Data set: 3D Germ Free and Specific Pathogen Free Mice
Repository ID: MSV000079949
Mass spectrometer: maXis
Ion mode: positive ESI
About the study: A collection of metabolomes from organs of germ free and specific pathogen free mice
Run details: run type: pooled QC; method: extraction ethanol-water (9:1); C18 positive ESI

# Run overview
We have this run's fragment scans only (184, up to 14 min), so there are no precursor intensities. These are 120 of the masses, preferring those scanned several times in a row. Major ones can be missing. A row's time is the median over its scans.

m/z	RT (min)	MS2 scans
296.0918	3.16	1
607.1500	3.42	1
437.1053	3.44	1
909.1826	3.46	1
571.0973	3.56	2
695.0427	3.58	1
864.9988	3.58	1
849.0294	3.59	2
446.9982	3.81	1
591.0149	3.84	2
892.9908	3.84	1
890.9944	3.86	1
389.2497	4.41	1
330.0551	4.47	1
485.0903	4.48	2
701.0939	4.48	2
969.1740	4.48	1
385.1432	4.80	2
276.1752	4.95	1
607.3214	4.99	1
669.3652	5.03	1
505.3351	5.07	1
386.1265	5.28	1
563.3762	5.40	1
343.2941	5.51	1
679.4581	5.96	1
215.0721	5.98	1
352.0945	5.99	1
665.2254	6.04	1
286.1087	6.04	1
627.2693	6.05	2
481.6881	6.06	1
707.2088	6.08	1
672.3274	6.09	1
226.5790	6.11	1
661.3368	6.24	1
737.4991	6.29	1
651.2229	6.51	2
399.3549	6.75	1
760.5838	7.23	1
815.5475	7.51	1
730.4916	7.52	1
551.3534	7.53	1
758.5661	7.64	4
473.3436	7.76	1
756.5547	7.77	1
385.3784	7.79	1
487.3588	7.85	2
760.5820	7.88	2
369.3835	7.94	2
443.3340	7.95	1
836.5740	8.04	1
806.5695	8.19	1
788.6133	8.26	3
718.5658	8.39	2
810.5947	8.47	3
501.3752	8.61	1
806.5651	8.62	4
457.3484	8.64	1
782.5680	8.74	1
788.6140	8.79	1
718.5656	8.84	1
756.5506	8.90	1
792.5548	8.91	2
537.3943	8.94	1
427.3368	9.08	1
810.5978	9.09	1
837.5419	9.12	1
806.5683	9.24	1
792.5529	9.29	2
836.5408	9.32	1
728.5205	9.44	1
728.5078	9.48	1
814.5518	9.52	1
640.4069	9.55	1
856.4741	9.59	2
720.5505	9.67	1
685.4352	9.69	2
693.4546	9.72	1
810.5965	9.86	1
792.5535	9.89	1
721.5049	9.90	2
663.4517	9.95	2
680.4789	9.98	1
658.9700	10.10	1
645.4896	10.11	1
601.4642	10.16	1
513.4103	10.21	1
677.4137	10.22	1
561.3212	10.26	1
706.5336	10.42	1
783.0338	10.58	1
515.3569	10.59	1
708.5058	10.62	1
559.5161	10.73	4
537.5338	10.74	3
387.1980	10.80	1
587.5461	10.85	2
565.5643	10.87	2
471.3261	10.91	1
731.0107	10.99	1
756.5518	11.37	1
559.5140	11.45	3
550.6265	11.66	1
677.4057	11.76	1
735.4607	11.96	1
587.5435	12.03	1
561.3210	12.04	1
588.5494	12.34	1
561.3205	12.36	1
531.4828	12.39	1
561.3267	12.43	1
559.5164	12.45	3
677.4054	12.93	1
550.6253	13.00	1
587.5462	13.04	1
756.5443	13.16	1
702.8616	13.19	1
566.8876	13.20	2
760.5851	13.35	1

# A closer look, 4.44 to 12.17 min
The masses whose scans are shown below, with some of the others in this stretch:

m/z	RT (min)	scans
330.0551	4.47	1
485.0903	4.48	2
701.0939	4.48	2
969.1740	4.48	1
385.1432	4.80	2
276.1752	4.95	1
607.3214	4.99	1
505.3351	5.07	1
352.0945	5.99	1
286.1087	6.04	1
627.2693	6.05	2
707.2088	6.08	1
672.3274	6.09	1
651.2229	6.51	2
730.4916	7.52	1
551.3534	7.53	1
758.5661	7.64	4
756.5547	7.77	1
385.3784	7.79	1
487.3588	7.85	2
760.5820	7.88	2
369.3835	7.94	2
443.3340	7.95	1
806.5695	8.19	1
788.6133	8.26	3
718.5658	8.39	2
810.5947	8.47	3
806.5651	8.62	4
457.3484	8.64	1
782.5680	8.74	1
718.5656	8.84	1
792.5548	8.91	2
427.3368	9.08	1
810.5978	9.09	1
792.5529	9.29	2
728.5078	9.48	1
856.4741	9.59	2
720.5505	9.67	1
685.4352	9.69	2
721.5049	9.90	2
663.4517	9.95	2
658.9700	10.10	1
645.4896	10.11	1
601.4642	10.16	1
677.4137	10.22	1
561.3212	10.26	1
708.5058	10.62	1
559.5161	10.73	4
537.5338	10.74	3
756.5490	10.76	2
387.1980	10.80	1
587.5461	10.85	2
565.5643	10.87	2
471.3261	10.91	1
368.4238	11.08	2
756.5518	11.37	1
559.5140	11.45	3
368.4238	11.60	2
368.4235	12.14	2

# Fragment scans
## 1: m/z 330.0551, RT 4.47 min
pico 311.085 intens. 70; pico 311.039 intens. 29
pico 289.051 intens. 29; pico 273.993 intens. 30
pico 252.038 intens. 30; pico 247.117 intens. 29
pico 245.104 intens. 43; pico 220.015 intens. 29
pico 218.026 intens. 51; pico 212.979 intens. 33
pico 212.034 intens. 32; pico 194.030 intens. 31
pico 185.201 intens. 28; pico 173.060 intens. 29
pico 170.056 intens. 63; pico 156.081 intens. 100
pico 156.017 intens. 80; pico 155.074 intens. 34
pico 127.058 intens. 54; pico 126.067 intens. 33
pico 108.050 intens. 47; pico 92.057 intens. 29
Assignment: Losses from the precursor: C4H8 to 273.993. Low-mass fragments fit 156.081 C11H10N+.

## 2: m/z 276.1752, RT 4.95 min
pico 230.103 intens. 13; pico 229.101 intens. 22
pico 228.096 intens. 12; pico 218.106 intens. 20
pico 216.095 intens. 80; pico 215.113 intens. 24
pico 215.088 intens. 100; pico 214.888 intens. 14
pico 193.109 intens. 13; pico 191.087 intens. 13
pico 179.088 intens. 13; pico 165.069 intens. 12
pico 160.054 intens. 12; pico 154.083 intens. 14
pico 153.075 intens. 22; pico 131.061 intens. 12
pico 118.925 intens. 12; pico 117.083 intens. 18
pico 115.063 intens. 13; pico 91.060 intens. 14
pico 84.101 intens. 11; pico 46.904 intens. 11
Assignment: Ion formula C20H22N+; adduct and structure open. Much of the strong signal is not assigned to this ion.

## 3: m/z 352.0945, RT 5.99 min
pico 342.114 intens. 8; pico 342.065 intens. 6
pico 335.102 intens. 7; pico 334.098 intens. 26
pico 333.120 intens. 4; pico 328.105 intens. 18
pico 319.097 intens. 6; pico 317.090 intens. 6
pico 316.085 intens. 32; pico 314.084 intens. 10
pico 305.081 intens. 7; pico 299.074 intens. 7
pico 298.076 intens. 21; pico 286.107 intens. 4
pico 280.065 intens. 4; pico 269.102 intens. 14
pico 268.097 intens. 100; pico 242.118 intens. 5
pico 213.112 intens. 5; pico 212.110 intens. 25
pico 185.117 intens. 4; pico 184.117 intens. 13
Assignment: [M+K]+ of C18H19NO4, probably Coumarin 314, CCOC(=O)c1cc2cc3c4c(c2oc1=O)CCCN4CCC3. Much of the strong signal is not assigned to this ion.

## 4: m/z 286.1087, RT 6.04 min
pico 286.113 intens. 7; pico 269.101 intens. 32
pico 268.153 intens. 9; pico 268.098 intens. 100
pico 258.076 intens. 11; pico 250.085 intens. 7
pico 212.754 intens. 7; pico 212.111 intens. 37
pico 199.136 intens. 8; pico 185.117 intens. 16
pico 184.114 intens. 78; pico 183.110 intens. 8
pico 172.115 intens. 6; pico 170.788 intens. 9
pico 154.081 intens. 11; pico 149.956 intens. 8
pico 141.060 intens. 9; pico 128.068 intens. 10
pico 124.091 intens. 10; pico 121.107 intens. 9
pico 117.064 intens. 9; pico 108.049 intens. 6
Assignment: Tentative composition C16H16NO4+. This scan alone may not settle the call. Much of the strong signal is not assigned to this ion.

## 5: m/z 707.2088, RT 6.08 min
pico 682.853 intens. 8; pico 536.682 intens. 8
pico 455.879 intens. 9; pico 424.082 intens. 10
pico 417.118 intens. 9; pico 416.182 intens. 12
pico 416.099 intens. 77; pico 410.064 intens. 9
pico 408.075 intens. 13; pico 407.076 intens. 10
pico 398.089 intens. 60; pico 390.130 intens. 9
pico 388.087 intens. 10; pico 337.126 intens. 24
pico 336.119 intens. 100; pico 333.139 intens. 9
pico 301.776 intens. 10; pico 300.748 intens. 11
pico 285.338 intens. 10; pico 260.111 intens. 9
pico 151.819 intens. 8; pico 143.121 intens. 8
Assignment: Candidate ion formulas, none certain: C23H39N4O21+, score 0.16.

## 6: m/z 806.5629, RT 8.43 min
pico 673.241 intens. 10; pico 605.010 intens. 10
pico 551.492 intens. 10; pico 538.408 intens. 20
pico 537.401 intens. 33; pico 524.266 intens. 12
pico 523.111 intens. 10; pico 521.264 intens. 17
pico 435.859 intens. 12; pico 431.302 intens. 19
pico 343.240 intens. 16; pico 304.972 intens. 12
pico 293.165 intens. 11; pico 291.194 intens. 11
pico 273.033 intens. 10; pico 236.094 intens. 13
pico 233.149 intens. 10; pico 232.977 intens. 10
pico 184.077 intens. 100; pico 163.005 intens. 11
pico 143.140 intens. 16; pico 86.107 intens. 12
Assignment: Tentative composition C46H81NO8P+. This scan alone may not settle the call.

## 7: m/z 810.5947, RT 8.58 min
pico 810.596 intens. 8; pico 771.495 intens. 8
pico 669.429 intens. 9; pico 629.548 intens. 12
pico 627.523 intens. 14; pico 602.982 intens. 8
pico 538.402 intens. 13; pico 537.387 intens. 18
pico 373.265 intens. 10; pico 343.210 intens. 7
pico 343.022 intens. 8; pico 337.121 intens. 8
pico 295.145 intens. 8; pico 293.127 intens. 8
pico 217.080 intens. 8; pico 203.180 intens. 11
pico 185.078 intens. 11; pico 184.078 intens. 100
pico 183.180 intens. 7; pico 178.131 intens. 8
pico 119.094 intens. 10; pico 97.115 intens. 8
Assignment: Ion formula C46H85NO8P+; adduct and structure open. This scan alone may not settle the call.

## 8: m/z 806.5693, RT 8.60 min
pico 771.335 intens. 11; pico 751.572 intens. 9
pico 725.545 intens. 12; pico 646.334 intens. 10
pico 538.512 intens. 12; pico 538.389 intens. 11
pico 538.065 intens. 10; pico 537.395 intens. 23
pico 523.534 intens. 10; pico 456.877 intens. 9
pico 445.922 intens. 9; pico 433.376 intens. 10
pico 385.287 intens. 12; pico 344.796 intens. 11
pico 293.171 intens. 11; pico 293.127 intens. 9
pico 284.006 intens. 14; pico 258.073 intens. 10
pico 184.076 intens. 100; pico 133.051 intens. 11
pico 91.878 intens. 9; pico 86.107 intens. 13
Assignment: Probably PC 38:6, C46H80NO8P, as [M+H]+. Estimated probability 0.74.
Peaks: 184.076 C12H10NO+; 258.073 C7H17NO7P+; 537.395 C35H53O4+; 725.545 C42H78O7P+ loss of C4H3NO

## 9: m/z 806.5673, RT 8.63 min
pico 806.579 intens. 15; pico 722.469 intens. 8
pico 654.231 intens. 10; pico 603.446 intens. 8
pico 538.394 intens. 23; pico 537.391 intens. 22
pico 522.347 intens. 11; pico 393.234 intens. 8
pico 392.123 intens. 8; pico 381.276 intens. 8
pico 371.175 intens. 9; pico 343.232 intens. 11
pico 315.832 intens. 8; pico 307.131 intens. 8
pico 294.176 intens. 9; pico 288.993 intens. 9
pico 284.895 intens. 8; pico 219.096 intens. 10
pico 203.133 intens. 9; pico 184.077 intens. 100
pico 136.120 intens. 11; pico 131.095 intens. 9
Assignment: Tentative composition C46H81NO8P+.

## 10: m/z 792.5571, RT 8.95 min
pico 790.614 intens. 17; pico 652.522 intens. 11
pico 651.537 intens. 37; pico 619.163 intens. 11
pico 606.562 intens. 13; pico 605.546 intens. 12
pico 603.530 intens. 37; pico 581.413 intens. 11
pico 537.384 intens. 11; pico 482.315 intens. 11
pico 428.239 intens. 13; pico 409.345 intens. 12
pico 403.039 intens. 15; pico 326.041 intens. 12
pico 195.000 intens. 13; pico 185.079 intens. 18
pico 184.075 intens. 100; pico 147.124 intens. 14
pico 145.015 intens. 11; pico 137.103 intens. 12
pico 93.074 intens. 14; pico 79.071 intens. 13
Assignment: Tentative composition C45H79NO8P+. This scan alone may not settle the call. Estimated probability 0.69.
Peaks: 184.075 C12H10NO+; 326.041 C13H13NO7P+; 482.315 C27H47O5P+•; 537.384 C34H51NO4+•; 651.537 C43H71O4+ loss of C2H8NO4P

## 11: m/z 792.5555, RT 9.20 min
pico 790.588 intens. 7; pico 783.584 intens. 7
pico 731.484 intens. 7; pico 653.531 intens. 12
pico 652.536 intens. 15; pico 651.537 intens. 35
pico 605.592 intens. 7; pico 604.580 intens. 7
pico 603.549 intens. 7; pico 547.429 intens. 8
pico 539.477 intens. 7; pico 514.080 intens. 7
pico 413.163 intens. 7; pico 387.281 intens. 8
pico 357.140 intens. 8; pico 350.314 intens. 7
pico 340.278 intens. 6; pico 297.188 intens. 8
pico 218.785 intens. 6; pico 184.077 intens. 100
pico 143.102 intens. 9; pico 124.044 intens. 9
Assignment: Tentative composition C45H79NO8P+.

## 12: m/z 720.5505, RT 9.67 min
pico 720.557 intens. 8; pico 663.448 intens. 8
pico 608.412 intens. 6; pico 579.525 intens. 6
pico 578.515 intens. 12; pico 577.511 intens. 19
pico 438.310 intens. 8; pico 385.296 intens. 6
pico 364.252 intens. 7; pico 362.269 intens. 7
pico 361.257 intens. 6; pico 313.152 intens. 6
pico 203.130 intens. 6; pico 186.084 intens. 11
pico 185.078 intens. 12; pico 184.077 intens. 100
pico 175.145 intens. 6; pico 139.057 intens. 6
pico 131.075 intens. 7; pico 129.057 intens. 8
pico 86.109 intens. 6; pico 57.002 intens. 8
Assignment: Tentative composition C39H79NO8P+.

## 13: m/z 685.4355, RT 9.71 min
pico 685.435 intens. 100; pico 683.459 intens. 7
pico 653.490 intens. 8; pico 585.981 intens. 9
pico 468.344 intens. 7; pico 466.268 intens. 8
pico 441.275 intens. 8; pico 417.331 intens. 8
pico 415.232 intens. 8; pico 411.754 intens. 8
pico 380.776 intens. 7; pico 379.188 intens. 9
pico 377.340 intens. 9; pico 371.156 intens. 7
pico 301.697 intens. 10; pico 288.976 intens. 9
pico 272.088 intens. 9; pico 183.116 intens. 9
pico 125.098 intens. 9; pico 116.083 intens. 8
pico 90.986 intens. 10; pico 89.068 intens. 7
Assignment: Ion formula C42H63NaO4P+; adduct and structure open. Another ion of the same compound would help confirm this.

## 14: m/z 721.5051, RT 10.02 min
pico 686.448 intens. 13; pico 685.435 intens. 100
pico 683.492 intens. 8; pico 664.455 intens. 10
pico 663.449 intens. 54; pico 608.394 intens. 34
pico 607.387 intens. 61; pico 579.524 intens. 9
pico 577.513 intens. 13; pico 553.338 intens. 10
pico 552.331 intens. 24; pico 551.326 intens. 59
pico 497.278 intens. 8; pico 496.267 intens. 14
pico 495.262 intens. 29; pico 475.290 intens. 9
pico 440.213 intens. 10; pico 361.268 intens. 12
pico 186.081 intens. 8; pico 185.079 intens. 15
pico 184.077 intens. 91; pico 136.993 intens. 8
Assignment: Tentative composition C44H70N2O4P+. Another ion of the same compound would help confirm this.

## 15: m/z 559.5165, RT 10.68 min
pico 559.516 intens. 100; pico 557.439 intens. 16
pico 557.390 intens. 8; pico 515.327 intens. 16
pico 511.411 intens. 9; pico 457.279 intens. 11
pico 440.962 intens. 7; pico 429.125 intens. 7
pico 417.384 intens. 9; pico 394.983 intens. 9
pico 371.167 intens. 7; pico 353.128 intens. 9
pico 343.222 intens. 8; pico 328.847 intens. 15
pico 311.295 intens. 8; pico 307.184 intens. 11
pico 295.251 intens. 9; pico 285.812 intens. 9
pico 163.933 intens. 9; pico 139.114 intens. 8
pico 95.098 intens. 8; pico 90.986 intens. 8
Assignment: Tentative composition C34H68N2NaO2+. Another ion of the same compound would help confirm this.

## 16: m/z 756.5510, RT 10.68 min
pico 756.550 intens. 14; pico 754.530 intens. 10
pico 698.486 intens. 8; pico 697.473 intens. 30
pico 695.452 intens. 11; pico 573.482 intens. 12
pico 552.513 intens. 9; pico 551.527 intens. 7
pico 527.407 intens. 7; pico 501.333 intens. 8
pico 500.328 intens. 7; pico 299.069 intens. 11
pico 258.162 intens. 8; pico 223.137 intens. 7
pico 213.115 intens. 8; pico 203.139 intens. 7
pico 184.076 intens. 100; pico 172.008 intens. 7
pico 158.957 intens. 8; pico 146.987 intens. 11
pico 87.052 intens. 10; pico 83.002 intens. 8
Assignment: Probably PC 34:3, C42H78NO8P, as [M+H]+. Estimated probability 0.74.
Peaks: 184.076 C12H10NO+; 501.333 C27H50O6P+; 527.407 C27H60O7P+; 552.513 C38H66NO+; 756.550 C42H79NO8P+ (precursor)

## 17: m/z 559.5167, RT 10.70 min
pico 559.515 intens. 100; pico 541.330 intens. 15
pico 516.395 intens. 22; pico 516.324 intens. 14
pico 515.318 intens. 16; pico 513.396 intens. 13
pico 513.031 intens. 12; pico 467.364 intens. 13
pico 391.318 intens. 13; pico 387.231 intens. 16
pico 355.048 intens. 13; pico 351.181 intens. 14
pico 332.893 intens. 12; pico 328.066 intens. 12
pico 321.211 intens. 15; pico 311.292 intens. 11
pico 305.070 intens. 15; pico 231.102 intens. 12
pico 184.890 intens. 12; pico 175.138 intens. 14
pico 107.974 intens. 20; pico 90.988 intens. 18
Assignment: Tentative composition C34H68N2NaO2+. Another ion of the same compound would help confirm this.

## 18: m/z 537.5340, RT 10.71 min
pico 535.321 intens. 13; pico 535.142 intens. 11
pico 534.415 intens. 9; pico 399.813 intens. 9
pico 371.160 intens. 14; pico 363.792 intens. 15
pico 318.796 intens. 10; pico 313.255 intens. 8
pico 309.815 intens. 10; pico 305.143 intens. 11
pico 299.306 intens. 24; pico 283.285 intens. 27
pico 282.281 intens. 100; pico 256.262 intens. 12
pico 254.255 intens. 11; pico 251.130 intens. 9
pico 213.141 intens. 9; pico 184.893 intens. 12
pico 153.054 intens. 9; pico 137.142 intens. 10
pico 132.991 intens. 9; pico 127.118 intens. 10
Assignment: Tentative composition C34H69N2O2+.

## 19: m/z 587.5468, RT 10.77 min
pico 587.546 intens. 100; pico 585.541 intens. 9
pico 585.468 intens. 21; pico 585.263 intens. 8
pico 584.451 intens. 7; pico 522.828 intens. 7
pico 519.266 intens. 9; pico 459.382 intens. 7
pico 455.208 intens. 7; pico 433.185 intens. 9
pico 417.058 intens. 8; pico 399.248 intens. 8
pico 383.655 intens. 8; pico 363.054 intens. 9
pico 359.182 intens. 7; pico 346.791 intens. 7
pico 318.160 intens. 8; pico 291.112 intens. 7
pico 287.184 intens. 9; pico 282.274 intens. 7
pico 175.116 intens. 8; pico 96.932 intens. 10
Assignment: Tentative composition C36H72N2NaO2+. Another ion of the same compound would help confirm this.

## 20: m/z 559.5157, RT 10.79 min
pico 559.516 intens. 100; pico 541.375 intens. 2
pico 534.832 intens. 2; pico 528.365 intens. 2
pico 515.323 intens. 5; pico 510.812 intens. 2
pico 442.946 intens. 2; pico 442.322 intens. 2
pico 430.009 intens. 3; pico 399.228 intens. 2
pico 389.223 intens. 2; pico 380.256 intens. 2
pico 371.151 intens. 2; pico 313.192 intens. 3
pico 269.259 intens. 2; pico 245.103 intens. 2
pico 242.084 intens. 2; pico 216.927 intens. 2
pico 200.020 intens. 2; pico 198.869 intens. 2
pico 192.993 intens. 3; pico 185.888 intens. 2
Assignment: Tentative composition C34H68N2NaO2+. Another ion of the same compound would help confirm this.

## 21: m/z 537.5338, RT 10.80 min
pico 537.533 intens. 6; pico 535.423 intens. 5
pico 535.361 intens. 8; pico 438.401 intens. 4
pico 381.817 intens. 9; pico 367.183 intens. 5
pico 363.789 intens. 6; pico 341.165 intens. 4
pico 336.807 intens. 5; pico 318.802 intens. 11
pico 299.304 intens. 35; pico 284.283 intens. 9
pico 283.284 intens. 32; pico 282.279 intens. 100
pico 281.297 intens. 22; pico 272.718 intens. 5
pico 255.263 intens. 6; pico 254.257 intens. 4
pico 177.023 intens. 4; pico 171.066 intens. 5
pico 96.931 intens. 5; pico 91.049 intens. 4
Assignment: C34H69N2O2+; most likely C34H68N2O2 as [M+H]+. No structure assigned. Estimated probability 0.80.
Structure candidates for C34H68N2O2 [M+H]+, most likely first: N-[2-(hexadecanoylamino)ethyl]hexadecanamide, CCCCCCCCCCCCCCCC(=O)NCCNC(=O)CCCCCCCCCCCCCCC, p=29%; 2-hexyl-N-[2-(2-hexyldecanoylamino)ethyl]decanamide, CCCCCCCCC(CCCCCC)C(=O)NCCNC(=O)C(CCCCCC)CCCCCCCC, p=6%; other, p=65%
Peaks: 281.297 C18H37N2+; 282.279 C18H36NO+; 299.304 C18H39N2O+; 537.533 C34H69N2O2+ (precursor)

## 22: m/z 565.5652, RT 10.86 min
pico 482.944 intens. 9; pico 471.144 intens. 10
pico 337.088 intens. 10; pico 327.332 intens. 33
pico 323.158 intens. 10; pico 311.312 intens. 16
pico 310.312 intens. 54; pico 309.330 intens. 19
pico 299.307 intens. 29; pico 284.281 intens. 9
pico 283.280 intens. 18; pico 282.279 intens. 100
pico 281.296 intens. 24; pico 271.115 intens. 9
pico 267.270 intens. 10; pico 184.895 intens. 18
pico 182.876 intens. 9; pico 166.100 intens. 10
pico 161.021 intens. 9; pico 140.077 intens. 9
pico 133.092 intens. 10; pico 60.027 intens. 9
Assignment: Tentative composition C36H73N2O2+. Estimated probability 0.57.
Structure candidates for C36H72N2O2 [M+H]+, most likely first: N-[2-(hexadecanoylamino)ethyl]octadecanamide, CCCCCCCCCCCCCCCCCC(=O)NCCNC(=O)CCCCCCCCCCCCCCC, p=29%; N-[4-(hexadecanoylamino)butyl]hexadecanamide, CCCCCCCCCCCCCCCC(=O)NCCCCNC(=O)CCCCCCCCCCCCCCC, p=6%; other, p=65%
Peaks: 281.296 C18H37N2+; 282.279 C18H36NO+; 299.307 C18H39N2O+; 310.312 C20H40NO+

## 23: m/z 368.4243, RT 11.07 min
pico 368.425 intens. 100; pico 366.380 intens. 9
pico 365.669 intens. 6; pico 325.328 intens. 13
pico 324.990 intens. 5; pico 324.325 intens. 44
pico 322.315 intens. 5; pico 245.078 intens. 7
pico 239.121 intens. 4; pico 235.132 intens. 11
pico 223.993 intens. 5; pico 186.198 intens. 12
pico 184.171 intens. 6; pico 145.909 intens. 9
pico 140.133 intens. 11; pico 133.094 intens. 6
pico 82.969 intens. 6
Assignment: Tentative composition C25H54N+. This scan alone may not settle the call.

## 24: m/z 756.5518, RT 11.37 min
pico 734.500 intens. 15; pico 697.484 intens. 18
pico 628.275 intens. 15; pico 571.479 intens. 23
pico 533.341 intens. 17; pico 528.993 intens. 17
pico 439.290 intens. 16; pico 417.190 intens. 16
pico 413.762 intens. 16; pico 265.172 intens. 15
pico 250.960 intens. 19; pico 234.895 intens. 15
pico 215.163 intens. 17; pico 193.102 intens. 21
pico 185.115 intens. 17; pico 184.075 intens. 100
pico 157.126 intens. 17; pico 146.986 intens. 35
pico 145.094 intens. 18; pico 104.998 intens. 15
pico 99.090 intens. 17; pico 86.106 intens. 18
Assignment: Probably PC 34:3, C42H78NO8P, as [M+H]+.

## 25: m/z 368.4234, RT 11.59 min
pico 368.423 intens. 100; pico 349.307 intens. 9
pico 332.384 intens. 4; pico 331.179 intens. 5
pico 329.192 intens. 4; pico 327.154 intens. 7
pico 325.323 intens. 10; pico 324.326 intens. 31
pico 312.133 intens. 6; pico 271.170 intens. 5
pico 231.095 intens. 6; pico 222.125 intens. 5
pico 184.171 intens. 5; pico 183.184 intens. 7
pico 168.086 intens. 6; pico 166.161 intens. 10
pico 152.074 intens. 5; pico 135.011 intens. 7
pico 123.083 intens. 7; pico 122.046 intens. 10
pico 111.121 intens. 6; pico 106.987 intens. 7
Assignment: Tentative composition C25H54N+. This scan alone may not settle the call.

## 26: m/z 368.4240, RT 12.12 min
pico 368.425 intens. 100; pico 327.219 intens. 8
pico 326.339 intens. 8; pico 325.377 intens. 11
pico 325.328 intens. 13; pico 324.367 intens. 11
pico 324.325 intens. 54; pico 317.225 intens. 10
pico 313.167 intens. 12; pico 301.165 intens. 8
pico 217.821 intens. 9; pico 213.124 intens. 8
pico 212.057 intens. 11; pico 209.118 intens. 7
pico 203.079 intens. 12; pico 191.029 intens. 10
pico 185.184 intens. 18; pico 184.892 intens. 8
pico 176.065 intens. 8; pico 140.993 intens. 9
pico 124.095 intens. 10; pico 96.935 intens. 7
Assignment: Tentative composition C25H54N+. This scan alone may not settle the call. Much of the strong signal is not assigned to this ion.

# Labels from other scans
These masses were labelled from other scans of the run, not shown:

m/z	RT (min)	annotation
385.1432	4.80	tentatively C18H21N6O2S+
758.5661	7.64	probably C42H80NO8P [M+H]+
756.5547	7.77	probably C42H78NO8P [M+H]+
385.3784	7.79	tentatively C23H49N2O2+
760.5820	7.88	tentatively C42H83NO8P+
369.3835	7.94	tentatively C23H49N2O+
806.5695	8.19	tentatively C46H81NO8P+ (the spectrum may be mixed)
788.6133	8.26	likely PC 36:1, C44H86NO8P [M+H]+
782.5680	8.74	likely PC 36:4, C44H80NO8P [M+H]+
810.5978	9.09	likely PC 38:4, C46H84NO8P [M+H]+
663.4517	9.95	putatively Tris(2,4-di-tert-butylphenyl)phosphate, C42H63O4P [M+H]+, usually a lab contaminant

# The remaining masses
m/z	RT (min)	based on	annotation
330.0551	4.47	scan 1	not assigned
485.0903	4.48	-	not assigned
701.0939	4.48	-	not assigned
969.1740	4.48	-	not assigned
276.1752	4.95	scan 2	probably C20H22N+ (the spectrum may be mixed)
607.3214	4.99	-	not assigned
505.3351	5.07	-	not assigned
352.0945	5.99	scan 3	likely Coumarin 314, C18H19NO4 [M+K]+ (the spectrum may be mixed), usually a lab contaminant
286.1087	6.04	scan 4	tentatively C16H16NO4+ (the spectrum may be mixed)
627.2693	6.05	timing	probably [2M+H]+ of the molecule that gives 352.0945 (likely Coumarin 314), usually a lab contaminant
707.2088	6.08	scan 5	not assigned
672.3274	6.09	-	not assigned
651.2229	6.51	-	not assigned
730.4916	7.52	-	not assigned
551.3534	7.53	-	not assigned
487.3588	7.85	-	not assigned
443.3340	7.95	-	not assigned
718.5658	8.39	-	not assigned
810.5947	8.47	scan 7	probably C46H85NO8P+
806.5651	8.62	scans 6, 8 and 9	likely PC 38:6, C46H80NO8P [M+H]+
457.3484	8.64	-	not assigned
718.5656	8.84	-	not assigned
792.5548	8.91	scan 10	tentatively C45H79NO8P+
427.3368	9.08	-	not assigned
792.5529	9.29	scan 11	tentatively C45H79NO8P+
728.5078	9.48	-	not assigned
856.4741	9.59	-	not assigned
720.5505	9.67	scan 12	tentatively C39H79NO8P+
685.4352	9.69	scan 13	probably C42H63NaO4P+
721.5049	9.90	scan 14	tentatively C44H70N2O4P+
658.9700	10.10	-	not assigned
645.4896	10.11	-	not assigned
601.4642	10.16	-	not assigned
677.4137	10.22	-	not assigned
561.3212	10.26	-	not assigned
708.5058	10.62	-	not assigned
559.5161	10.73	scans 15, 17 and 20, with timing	probably [M+Na]+ of the molecule that gives 537.5338 (C34H68N2O2)
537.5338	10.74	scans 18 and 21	probably C34H68N2O2 [M+H]+
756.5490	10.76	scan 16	likely PC 34:3, C42H78NO8P [M+H]+
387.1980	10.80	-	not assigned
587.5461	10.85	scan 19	tentatively C36H72N2NaO2+
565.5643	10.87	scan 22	tentatively C36H73N2O2+
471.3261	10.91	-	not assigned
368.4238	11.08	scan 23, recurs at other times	tentatively C25H54N+ (perhaps background, or a peak's tail)
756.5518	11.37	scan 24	likely PC 34:3, C42H78NO8P [M+H]+
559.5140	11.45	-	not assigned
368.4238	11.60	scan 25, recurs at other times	tentatively C25H54N+ (perhaps background, or a peak's tail)
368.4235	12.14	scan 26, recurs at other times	tentatively C25H54N+ (the spectrum may be mixed) (perhaps background, or a peak's tail)

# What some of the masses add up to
- At 5.99 min, 2 masses probably come from one molecule, likely Coumarin 314 (C18H19NO4), usually a lab contaminant: 352.0945 [M+K]+ and 627.2693 [2M+H]+.
- At 10.74 min, 2 masses probably come from one molecule, C34H68N2O2: 537.5338 [M+H]+ and 559.5161 [M+Na]+.